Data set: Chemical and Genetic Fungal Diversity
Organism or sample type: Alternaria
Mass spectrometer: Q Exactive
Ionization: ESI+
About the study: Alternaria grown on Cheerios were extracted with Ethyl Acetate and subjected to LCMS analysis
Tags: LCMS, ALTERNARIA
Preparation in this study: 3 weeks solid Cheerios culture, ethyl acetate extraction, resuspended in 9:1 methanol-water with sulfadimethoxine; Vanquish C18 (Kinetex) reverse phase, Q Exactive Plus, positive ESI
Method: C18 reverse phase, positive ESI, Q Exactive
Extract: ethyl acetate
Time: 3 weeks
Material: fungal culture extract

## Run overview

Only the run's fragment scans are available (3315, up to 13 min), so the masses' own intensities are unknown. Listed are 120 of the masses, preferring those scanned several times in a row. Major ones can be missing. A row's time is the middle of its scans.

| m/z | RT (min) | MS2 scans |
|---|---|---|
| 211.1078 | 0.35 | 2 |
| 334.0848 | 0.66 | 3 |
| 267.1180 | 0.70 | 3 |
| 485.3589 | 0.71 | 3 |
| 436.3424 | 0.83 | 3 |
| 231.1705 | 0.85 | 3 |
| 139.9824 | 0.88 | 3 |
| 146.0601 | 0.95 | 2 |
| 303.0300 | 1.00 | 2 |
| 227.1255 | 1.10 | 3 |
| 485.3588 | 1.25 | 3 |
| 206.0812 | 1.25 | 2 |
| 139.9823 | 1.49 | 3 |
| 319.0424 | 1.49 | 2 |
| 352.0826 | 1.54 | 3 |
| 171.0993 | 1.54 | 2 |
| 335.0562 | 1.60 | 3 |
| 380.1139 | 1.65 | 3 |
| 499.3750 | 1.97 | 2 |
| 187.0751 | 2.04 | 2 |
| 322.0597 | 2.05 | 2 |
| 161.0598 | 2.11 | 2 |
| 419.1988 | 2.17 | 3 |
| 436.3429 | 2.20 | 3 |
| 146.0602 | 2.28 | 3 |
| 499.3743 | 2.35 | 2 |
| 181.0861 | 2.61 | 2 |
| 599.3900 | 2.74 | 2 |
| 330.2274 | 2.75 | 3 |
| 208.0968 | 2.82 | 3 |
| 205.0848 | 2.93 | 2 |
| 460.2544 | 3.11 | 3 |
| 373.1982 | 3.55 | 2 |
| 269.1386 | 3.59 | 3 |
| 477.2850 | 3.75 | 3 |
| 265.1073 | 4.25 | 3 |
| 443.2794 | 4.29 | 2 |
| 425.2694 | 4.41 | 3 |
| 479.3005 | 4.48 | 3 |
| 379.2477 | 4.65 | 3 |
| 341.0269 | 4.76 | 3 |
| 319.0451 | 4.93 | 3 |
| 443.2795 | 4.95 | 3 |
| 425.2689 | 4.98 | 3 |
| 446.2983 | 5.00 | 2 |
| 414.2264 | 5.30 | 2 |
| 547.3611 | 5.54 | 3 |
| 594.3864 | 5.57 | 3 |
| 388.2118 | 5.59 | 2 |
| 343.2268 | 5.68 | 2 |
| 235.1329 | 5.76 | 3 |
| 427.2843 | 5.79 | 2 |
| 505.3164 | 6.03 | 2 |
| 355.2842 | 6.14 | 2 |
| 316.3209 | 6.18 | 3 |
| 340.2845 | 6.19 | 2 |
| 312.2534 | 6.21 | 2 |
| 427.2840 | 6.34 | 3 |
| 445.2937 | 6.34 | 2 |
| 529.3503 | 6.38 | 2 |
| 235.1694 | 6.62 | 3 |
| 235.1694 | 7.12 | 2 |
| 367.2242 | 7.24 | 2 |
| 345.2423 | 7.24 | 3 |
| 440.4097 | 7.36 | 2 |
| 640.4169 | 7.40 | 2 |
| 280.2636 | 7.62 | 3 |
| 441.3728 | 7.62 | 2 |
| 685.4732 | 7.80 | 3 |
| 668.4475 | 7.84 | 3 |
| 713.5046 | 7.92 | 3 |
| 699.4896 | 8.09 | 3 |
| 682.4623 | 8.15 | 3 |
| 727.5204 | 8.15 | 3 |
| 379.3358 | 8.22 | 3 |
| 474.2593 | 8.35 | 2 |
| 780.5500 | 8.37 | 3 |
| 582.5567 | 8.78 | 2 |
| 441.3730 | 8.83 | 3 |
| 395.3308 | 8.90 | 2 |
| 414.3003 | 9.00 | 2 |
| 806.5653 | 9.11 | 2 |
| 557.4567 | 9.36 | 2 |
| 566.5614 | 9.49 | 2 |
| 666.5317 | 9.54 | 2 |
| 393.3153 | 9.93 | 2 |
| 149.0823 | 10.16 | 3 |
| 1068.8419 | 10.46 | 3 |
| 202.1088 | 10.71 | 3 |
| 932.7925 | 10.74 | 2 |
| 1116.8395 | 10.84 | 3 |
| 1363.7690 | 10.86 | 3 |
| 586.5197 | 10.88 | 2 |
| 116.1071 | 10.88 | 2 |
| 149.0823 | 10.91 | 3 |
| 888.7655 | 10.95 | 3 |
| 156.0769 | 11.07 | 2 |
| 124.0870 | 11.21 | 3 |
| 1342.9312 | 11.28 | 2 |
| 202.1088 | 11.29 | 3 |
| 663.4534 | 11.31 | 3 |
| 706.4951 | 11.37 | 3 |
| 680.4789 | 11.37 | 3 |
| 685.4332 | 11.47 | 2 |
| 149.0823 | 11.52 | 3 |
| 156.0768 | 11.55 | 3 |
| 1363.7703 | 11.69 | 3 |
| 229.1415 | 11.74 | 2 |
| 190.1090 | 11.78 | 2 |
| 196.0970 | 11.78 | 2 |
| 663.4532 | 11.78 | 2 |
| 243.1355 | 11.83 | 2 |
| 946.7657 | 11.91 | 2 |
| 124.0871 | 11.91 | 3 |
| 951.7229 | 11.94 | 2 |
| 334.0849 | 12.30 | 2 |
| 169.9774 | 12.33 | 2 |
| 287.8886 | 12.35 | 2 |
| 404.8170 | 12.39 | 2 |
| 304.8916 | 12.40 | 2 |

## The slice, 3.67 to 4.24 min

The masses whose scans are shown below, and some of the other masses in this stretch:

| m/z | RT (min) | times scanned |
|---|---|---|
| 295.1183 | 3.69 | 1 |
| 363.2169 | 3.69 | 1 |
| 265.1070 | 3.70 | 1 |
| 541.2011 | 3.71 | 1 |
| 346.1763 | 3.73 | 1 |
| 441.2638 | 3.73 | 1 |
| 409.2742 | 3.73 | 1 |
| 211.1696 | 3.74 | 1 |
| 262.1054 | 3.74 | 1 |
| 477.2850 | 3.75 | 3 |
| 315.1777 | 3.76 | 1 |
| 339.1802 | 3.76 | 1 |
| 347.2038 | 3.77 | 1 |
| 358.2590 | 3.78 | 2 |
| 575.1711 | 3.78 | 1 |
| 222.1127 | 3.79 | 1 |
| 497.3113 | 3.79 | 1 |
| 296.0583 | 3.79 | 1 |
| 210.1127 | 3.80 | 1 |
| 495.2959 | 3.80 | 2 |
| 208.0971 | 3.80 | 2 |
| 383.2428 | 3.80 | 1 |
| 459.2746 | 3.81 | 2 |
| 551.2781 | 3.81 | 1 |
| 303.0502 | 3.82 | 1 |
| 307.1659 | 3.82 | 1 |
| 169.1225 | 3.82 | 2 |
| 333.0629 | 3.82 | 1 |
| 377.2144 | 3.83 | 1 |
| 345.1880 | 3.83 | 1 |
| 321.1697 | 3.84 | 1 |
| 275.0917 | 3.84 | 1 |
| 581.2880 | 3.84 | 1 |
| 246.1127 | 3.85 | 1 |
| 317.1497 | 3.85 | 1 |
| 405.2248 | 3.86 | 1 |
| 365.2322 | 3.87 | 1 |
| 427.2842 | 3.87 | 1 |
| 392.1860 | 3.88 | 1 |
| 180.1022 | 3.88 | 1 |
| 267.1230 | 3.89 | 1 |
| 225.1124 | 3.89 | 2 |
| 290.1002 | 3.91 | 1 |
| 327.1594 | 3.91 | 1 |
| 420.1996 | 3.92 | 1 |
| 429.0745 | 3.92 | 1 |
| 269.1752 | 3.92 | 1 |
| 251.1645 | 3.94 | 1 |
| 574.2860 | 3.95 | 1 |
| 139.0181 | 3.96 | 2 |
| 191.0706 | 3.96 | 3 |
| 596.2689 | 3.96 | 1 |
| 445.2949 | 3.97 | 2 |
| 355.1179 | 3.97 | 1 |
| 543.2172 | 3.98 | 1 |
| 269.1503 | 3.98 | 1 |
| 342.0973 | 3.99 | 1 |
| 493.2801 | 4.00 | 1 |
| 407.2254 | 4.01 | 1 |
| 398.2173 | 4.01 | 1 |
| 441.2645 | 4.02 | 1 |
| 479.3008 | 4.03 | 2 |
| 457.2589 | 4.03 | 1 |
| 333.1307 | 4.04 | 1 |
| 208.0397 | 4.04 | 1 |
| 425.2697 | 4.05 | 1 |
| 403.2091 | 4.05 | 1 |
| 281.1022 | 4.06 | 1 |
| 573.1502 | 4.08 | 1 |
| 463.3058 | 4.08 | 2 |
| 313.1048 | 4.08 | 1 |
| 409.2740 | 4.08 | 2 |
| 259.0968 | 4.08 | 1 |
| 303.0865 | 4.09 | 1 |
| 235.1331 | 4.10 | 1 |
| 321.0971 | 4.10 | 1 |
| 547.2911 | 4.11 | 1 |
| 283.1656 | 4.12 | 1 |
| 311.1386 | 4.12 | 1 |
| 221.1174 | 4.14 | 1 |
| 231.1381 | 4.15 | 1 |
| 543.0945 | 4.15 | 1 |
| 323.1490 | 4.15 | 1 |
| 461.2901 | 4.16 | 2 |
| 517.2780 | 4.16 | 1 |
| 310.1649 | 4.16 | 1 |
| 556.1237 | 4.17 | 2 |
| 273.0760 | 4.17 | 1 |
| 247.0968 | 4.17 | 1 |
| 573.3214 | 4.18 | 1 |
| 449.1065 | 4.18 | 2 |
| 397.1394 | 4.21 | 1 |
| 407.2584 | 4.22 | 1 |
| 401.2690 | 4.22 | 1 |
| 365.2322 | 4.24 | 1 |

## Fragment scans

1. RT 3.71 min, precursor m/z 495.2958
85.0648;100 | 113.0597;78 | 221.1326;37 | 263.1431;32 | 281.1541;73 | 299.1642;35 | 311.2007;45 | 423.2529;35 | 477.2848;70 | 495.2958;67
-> Likely formula C27H42O8 ([M+H]+, ion C27H43O8+). Estimated probability 0.93.

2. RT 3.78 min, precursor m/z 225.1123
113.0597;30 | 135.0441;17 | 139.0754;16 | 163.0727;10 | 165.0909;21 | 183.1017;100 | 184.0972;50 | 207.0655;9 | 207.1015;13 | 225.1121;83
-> Composition C12H17O4+; not identified further. Estimated probability 0.99.

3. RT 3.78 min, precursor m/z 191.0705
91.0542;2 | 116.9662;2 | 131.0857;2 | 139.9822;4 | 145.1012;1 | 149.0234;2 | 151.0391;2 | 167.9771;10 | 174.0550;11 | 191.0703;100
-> Precursor loses C3H6 to 149.0234. Composition C11H11O3+; not identified further. This scan alone may not settle the call.

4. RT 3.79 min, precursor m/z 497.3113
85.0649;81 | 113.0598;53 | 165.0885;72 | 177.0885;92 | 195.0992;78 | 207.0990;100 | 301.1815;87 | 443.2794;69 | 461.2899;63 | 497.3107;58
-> Precursor loses 2 H2O to 461.2899, 3 H2O to 443.2794. Likely formula C27H44O8 ([M+H]+, ion C27H45O8+).

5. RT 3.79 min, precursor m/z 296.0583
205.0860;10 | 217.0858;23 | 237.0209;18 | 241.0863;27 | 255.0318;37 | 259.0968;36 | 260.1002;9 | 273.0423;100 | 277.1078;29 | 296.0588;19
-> Not annotated.

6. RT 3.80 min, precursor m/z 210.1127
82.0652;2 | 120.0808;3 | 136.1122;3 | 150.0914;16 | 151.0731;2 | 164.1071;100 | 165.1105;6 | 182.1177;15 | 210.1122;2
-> Composition C11H16NO3+; not identified further. Estimated probability 1.00.

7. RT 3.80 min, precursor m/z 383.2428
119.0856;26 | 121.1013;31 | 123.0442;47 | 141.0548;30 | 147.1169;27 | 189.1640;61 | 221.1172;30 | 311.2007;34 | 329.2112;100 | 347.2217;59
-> Composition C21H35O6+; not identified further. Estimated probability 1.00. Class: Prenol lipids.

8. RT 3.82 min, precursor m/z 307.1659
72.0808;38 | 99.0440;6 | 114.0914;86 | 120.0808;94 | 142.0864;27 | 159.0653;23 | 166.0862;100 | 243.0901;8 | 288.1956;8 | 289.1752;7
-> Tentatively Acetyl-valyl-phenylalanine, CC(=O)NC(C(=O)NC(Cc1ccccc1)C(=O)O)C(C)C or a related isomer (C16H22N2O4, [M+H]+). Estimated probability 0.54. Class: Carboxylic acids and derivatives.

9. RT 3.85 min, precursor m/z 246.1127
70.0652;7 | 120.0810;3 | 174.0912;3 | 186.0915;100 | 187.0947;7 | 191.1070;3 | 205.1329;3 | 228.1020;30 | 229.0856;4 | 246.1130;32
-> Composition C14H16NO3+; not identified further. Estimated probability 1.00.

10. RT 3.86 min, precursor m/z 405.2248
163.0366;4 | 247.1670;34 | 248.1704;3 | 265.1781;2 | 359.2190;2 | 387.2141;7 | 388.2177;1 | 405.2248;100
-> Precursor loses H2O to 387.2141. Likely formula C21H34O6 ([M+Na]+, ion C21H34NaO6+). Estimated probability 0.89. Class: Prenol lipids.
Structure candidates for C21H34O6 [M+Na]+, most likely first: BCA 6, CC(CCC(O)C(C)(C)O)C1=CCC(C)(O)C1CC1=C(O)C(O)CCC1=O: 10% | Bicycloalternarene B, CC(=CCCC(C)(O)C1CC2=C(CCC(O)C2=O)O1)CCC(O)C(C)(C)O: 5% | Bicycloalternarene A, CC(C)=CCCC(C)(O)C(O)CCC(C)(O)C1CC2=C(CCC(O)C2=O)O1: 4% | other: 81%

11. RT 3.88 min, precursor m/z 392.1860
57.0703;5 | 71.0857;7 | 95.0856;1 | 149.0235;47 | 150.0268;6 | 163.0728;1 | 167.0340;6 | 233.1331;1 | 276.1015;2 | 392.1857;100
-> By mass alone: 71.0857 C5H11+, 57.0703 C4H9+. Formula candidates: C24H26NO4+, score 0.82.

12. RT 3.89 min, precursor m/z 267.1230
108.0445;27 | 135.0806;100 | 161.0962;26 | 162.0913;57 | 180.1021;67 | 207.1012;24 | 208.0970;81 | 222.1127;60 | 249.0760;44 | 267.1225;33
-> Precursor loses C2H4O2 to 207.1012, C5H8O4 to 135.0806. Likely formula C14H18O5 ([M+H]+, ion C14H19O5+). Some main peaks are unassigned, so the spectrum may be mixed.

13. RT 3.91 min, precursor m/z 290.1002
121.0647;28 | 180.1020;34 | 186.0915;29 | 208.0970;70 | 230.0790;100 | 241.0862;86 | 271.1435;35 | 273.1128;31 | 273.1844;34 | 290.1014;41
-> Precursor loses C2H4O2 to 230.0790. Best ion formula, uncertain: C13H17NNaO5+. Estimated probability 0.63.

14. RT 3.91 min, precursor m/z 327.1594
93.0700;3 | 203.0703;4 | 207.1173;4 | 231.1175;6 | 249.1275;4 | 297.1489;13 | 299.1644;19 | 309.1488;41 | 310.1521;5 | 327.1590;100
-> Composition C20H23O4+; not identified further. Estimated probability 0.99.

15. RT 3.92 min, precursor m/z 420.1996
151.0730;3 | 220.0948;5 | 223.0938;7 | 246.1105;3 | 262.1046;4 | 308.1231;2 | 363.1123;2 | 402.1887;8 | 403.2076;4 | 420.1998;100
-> Precursor loses H2O to 402.1887. Likely formula C20H31NO7 ([M+Na]+, ion C20H31NNaO7+). Estimated probability 0.78.

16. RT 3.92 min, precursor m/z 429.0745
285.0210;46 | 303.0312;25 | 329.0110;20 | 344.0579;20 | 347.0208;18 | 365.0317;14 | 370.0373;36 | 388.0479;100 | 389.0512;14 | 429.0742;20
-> No annotation.

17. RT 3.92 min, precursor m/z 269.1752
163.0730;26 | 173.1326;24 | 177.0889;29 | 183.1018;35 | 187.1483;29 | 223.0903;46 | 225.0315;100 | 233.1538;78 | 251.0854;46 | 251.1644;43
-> Precursor loses H2O to 251.1644, 2 H2O to 233.1538. Composition C15H25O4+; not identified further. Estimated probability 0.99.

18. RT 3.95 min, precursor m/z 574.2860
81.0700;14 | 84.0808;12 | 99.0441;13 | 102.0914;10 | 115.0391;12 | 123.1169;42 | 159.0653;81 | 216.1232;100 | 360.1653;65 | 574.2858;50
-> Best ion formula, uncertain: C27H44NO12+. Estimated probability 0.78.

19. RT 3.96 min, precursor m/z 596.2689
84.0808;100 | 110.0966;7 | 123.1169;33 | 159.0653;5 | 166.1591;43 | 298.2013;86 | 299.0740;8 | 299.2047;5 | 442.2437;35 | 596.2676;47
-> Best ion formula, uncertain: C27H43NNaO12+. Another ion of the same compound would help confirm this. Estimated probability 0.76.

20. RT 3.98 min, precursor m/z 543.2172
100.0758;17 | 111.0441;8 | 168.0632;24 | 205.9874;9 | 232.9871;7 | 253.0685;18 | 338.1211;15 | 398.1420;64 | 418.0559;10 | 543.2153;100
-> Best ion formula, uncertain: C22H36N2NaO12+. Another ion of the same compound would help confirm this. Estimated probability 0.67.

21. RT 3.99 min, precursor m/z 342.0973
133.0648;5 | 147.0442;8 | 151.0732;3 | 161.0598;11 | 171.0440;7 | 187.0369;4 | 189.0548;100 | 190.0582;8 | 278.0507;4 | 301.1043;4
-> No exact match. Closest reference: a known compound, COc1cc(C=CC=CC(=O)Nc2ccc(O)cc2C(=O)O)ccc1O ([M+H]+ 356.1129), shifted by -14.0157 (-CH2). That gives C18H15NO6 ([M+H]+). Treat the relationship as a lead only.

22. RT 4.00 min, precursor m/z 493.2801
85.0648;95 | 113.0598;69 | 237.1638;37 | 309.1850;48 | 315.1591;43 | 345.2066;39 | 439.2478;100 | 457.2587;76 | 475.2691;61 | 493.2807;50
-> Precursor loses H2O to 475.2691, 2 H2O to 457.2587, 3 H2O to 439.2478. Likely formula C27H40O8 ([M+H]+, ion C27H41O8+). Estimated probability 0.84. Class: Steroids and steroid derivatives.

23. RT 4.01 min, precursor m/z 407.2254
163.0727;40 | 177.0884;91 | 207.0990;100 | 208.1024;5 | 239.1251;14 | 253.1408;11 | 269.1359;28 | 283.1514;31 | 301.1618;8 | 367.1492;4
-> Likely formula C15H30N6O7 ([M+H]+, ion C15H31N6O7+). Estimated probability 0.75.
Structure candidates for C15H30N6O7 [M+H]+, most likely first: COCOCN(COC)c1nc(N(CO)COC)nc(N(COC)COC)n1: 49% | other: 51%

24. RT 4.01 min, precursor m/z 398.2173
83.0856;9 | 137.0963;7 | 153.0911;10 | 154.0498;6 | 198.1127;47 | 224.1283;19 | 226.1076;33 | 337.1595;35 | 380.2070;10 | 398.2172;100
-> Precursor loses H2O to 380.2070. Likely formula C20H31NO7 ([M+H]+, ion C20H32NO7+). Estimated probability 0.76.

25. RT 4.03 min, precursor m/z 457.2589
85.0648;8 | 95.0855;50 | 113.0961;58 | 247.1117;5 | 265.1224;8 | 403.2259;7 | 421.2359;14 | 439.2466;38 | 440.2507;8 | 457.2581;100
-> Comes out with scan 22, and the two masses fit one molecule, C27H40O8, as [M+H]+ there and [M+H-2H2O]+ here. The ion is then C27H37O6+.

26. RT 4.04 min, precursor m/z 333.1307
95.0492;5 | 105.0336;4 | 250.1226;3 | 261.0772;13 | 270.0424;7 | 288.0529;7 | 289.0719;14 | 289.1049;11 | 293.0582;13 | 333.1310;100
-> By mass alone: 95.0492 C6H7O+.

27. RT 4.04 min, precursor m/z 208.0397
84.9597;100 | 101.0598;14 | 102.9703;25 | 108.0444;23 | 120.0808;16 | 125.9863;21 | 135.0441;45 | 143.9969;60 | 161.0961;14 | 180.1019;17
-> Not annotated.

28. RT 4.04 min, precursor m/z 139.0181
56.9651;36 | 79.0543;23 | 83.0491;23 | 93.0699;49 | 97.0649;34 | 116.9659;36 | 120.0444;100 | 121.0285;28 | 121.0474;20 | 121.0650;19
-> Reads as calcium adduct ion (CaC4H7N2O+). This scan alone may not settle the call. Estimated probability 0.77.

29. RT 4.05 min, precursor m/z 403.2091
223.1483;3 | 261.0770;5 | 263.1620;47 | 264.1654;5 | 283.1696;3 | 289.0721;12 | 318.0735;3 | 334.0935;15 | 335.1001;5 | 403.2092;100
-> Likely formula C21H32O6 ([M+Na]+, ion C21H32NaO6+). This scan alone may not settle the call. Estimated probability 0.90.

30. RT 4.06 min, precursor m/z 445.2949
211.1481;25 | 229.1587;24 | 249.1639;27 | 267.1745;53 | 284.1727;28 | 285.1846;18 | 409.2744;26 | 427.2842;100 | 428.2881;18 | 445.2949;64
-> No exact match. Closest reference: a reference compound, C=C1CCC2(OC1)OC1CC3C4CC=C5CC(O)CC(OC6OCC(O)C(O)C6O)C5(C)C4CCC3(C)C1(O)C2C ([M+H]+ 577.3371), shifted by -132.0423 (-C5H8O4). Formula C27H40O5, [M+H]+. Treat the relationship as a lead only.

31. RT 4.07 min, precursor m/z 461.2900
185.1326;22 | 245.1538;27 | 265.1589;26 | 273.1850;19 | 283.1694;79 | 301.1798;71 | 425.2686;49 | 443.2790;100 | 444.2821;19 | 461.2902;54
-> Precursor loses H2O to 443.2790, 2 H2O to 425.2686. Composition C27H41O6+; not identified further. This scan alone may not settle the call. Estimated probability 0.95.

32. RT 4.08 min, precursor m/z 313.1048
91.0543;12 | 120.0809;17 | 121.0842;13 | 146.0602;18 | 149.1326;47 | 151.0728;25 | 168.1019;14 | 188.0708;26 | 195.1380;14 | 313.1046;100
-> By mass alone: 120.0809 C8H10N+, 91.0543 C7H7+. Often a marker: 120.0809 (phenylalanine immonium), 91.0543 (benzyl or tropylium); isomers are possible.

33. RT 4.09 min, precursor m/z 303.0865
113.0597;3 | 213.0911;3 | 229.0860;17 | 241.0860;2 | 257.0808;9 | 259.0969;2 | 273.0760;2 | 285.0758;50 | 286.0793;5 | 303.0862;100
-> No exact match. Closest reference: (R)Semivioxanthin, COc1cc(O)c2c(O)c3c(cc2c1)CC(C)OC3=O ([M+H]+ 275.0914), shifted by +27.9949 (+CO). So [M+H]+ of C16H14O6. The scaffold is a hypothesis.

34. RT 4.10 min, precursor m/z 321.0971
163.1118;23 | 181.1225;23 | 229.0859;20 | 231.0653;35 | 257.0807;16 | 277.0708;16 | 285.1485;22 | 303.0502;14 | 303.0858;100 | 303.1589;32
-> Precursor loses H2O to 303.0858, CH2O2 + H2O to 257.0807. Likely formula C16H16O7 ([M+H]+, ion C16H17O7+). Estimated probability 0.83.

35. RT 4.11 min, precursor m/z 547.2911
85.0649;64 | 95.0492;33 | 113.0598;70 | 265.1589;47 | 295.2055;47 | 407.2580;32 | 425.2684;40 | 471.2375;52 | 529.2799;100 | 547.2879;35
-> Precursor loses H2O to 529.2799. Likely formula C30H42O9 ([M+H]+, ion C30H43O9+). Estimated probability 0.78.

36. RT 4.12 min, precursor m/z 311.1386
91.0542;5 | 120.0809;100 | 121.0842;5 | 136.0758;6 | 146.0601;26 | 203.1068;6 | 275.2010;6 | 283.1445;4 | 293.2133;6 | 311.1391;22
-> Likely formula C18H18N2O3 ([M+H]+, ion C18H19N2O3+). Estimated probability 0.78. Class: Carboxylic acids and derivatives.

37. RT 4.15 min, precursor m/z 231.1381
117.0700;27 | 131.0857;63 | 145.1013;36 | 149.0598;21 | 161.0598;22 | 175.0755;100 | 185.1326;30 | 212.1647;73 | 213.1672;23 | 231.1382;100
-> Composition C15H19O2+; not identified further. Estimated probability 1.00.

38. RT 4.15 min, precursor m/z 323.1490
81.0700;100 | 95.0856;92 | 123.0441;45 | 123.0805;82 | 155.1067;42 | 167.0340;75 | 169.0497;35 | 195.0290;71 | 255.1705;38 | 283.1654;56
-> Tentatively COC1CCCC(C)OC(=O)Cc2cc(O)cc(O)c2C(=O)C1 (C17H22O6, [M+H]+). Estimated probability 0.57.
Structure candidates for C17H22O6 [M+H]+, most likely first: COC1CCCC(C)OC(=O)Cc2cc(O)cc(O)c2C(=O)C1: 57% | COC1CCC(=O)c2c(O)cc(O)cc2CC(=O)OC(C)CC1: 5% | other: 38%

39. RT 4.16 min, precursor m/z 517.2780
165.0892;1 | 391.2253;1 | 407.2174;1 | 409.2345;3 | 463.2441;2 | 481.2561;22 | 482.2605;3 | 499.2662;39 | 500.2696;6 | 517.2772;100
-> Likely formula C27H42O8 ([M+Na]+, ion C27H42NaO8+). Estimated probability 0.96. Class: Steroids and steroid derivatives.

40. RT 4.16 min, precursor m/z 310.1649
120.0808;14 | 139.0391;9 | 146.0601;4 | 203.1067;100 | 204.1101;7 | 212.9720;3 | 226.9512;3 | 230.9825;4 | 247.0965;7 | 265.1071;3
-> Best ion formula, uncertain: C16H24NO5+. Estimated probability 0.50.

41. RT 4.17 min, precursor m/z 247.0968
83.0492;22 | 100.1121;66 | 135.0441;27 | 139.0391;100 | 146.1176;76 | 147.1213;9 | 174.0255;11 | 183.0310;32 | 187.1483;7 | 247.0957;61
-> Composition C14H15O4+; not identified further. This scan alone may not settle the call.

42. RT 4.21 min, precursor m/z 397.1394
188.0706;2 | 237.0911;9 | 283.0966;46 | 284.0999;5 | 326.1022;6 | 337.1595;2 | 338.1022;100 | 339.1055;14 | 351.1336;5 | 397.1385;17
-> Best ion formula, uncertain: C21H21N2O6+. Estimated probability 0.69.

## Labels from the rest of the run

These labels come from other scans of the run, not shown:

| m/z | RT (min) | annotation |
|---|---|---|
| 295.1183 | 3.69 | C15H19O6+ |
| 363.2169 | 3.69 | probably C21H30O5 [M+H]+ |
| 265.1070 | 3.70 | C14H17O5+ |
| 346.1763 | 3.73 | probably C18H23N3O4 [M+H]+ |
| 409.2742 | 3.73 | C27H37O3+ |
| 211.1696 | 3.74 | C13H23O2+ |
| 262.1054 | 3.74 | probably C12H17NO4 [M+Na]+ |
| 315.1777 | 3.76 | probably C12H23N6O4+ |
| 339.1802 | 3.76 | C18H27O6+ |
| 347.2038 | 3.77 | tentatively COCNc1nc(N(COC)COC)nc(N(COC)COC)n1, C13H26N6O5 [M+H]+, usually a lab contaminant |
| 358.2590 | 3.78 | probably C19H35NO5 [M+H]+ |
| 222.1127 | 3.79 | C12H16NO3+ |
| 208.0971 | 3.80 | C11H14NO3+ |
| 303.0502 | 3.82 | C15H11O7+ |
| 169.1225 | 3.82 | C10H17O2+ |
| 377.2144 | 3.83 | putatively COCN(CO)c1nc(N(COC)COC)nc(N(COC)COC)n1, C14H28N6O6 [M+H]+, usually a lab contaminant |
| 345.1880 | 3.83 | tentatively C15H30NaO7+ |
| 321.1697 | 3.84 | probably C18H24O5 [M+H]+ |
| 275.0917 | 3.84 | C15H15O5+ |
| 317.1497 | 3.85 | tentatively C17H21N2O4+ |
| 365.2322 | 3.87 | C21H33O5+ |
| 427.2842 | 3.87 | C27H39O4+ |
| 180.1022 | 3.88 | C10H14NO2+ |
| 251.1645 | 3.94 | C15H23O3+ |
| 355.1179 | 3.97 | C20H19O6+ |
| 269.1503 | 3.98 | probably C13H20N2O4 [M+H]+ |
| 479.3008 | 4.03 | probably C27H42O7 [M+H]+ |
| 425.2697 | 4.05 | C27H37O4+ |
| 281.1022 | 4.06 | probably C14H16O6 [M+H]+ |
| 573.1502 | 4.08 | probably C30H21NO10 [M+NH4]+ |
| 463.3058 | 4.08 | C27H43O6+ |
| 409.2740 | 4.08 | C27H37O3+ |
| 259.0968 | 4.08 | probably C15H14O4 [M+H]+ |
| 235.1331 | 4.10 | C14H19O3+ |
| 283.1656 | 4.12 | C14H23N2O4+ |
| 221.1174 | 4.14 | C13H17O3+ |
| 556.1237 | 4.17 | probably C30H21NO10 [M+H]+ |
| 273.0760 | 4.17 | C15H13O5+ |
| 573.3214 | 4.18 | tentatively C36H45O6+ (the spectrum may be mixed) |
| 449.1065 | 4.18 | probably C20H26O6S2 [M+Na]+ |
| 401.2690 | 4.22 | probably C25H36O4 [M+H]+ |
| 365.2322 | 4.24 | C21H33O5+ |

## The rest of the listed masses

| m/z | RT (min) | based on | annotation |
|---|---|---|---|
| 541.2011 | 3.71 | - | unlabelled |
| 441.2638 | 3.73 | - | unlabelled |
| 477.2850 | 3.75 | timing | probably [M+H-H2O]+ of the molecule that gives 495.2959 (C27H42O8) |
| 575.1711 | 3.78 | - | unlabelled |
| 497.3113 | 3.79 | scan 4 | probably C27H44O8 [M+H]+ |
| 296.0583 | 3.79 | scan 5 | unlabelled |
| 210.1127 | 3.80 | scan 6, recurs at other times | C11H16NO3+ (perhaps background, or a peak's tail) |
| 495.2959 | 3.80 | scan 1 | probably C27H42O8 [M+H]+ |
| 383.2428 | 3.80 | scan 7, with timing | probably [M+H]+ of the molecule that gives 405.2248 (C21H34O6) |
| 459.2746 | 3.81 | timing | probably [M+H-2H2O]+ of the molecule that gives 495.2959 (C27H42O8) |
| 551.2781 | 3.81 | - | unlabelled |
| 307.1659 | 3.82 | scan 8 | tentatively Acetyl-valyl-phenylalanine or an isomer, C16H22N2O4 [M+H]+ |
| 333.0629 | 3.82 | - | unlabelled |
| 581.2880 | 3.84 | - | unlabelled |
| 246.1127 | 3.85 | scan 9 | C14H16NO3+ |
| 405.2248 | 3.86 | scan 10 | probably C21H34O6 [M+Na]+ |
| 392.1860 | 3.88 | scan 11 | unlabelled |
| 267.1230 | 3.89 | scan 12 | probably C14H18O5 [M+H]+ (the spectrum may be mixed) |
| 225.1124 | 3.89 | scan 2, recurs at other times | C12H17O4+ (perhaps background, or a peak's tail) |
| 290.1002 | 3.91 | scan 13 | tentatively C13H17NNaO5+ |
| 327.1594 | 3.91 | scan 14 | C20H23O4+ |
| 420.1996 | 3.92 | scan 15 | probably C20H31NO7 [M+Na]+ |
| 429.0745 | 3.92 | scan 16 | unlabelled |
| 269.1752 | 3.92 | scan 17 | C15H25O4+ |
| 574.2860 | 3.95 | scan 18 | tentatively C27H44NO12+ |
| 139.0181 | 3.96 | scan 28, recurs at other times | probably a calcium adduct ion (perhaps background, or a peak's tail) |
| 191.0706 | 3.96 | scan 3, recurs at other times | probably C11H11O3+ (perhaps background, or a peak's tail) |
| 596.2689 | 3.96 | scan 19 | tentatively C27H43NNaO12+ |
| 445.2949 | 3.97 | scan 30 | probably C27H40O5 [M+H]+ |
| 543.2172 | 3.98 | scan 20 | tentatively C22H36N2NaO12+ |
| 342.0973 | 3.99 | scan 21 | probably C18H15NO6 [M+H]+ |
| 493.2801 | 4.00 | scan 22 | probably C27H40O8 [M+H]+ |
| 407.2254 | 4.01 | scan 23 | probably C15H30N6O7 [M+H]+ |
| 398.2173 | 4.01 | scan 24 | probably C20H31NO7 [M+H]+ |
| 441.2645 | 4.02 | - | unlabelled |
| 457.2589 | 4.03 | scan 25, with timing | probably [M+H-2H2O]+ of the molecule that gives 493.2801 (C27H40O8) |
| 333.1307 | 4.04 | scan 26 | unlabelled |
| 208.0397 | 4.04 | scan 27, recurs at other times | unlabelled (perhaps background, or a peak's tail) |
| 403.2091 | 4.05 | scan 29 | probably C21H32O6 [M+Na]+ |
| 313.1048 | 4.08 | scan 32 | unlabelled |
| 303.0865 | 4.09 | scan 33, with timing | probably [M+H-H2O]+ of the molecule that gives 321.0971 (C16H16O7) |
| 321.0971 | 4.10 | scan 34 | probably C16H16O7 [M+H]+ |
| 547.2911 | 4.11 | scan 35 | probably C30H42O9 [M+H]+ |
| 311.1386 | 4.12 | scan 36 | probably C18H18N2O3 [M+H]+ |
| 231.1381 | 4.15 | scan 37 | C15H19O2+ |
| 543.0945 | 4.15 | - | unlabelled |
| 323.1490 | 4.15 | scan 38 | tentatively COC1CCCC(C)OC(=O)Cc2cc(O)cc(O)c2C(=O)C1, C17H22O6 [M+H]+ |
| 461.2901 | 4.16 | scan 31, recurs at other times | probably C27H41O6+ (perhaps background, or a peak's tail) |
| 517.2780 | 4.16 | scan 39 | probably C27H42O8 [M+Na]+ |
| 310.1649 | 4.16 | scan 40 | tentatively C16H24NO5+ |
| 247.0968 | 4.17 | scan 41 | probably C14H15O4+ |
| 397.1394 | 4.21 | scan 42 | tentatively C21H21N2O6+ |
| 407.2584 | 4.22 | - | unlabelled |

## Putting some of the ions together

- At 3.80 min, 3 masses probably come from one molecule, C27H42O8: 495.2959 [M+H]+, 477.2850 [M+H-H2O]+ and 459.2746 [M+H-2H2O]+.
- At 3.86 min, 2 masses probably come from one molecule, C21H34O6: 405.2248 [M+Na]+ and 383.2428 [M+H]+.
- At 4.00 min, 2 masses probably come from one molecule, C27H40O8: 493.2801 [M+H]+ and 457.2589 [M+H-2H2O]+.
- At 4.10 min, 2 masses probably come from one molecule, C16H16O7: 321.0971 [M+H]+ and 303.0865 [M+H-H2O]+.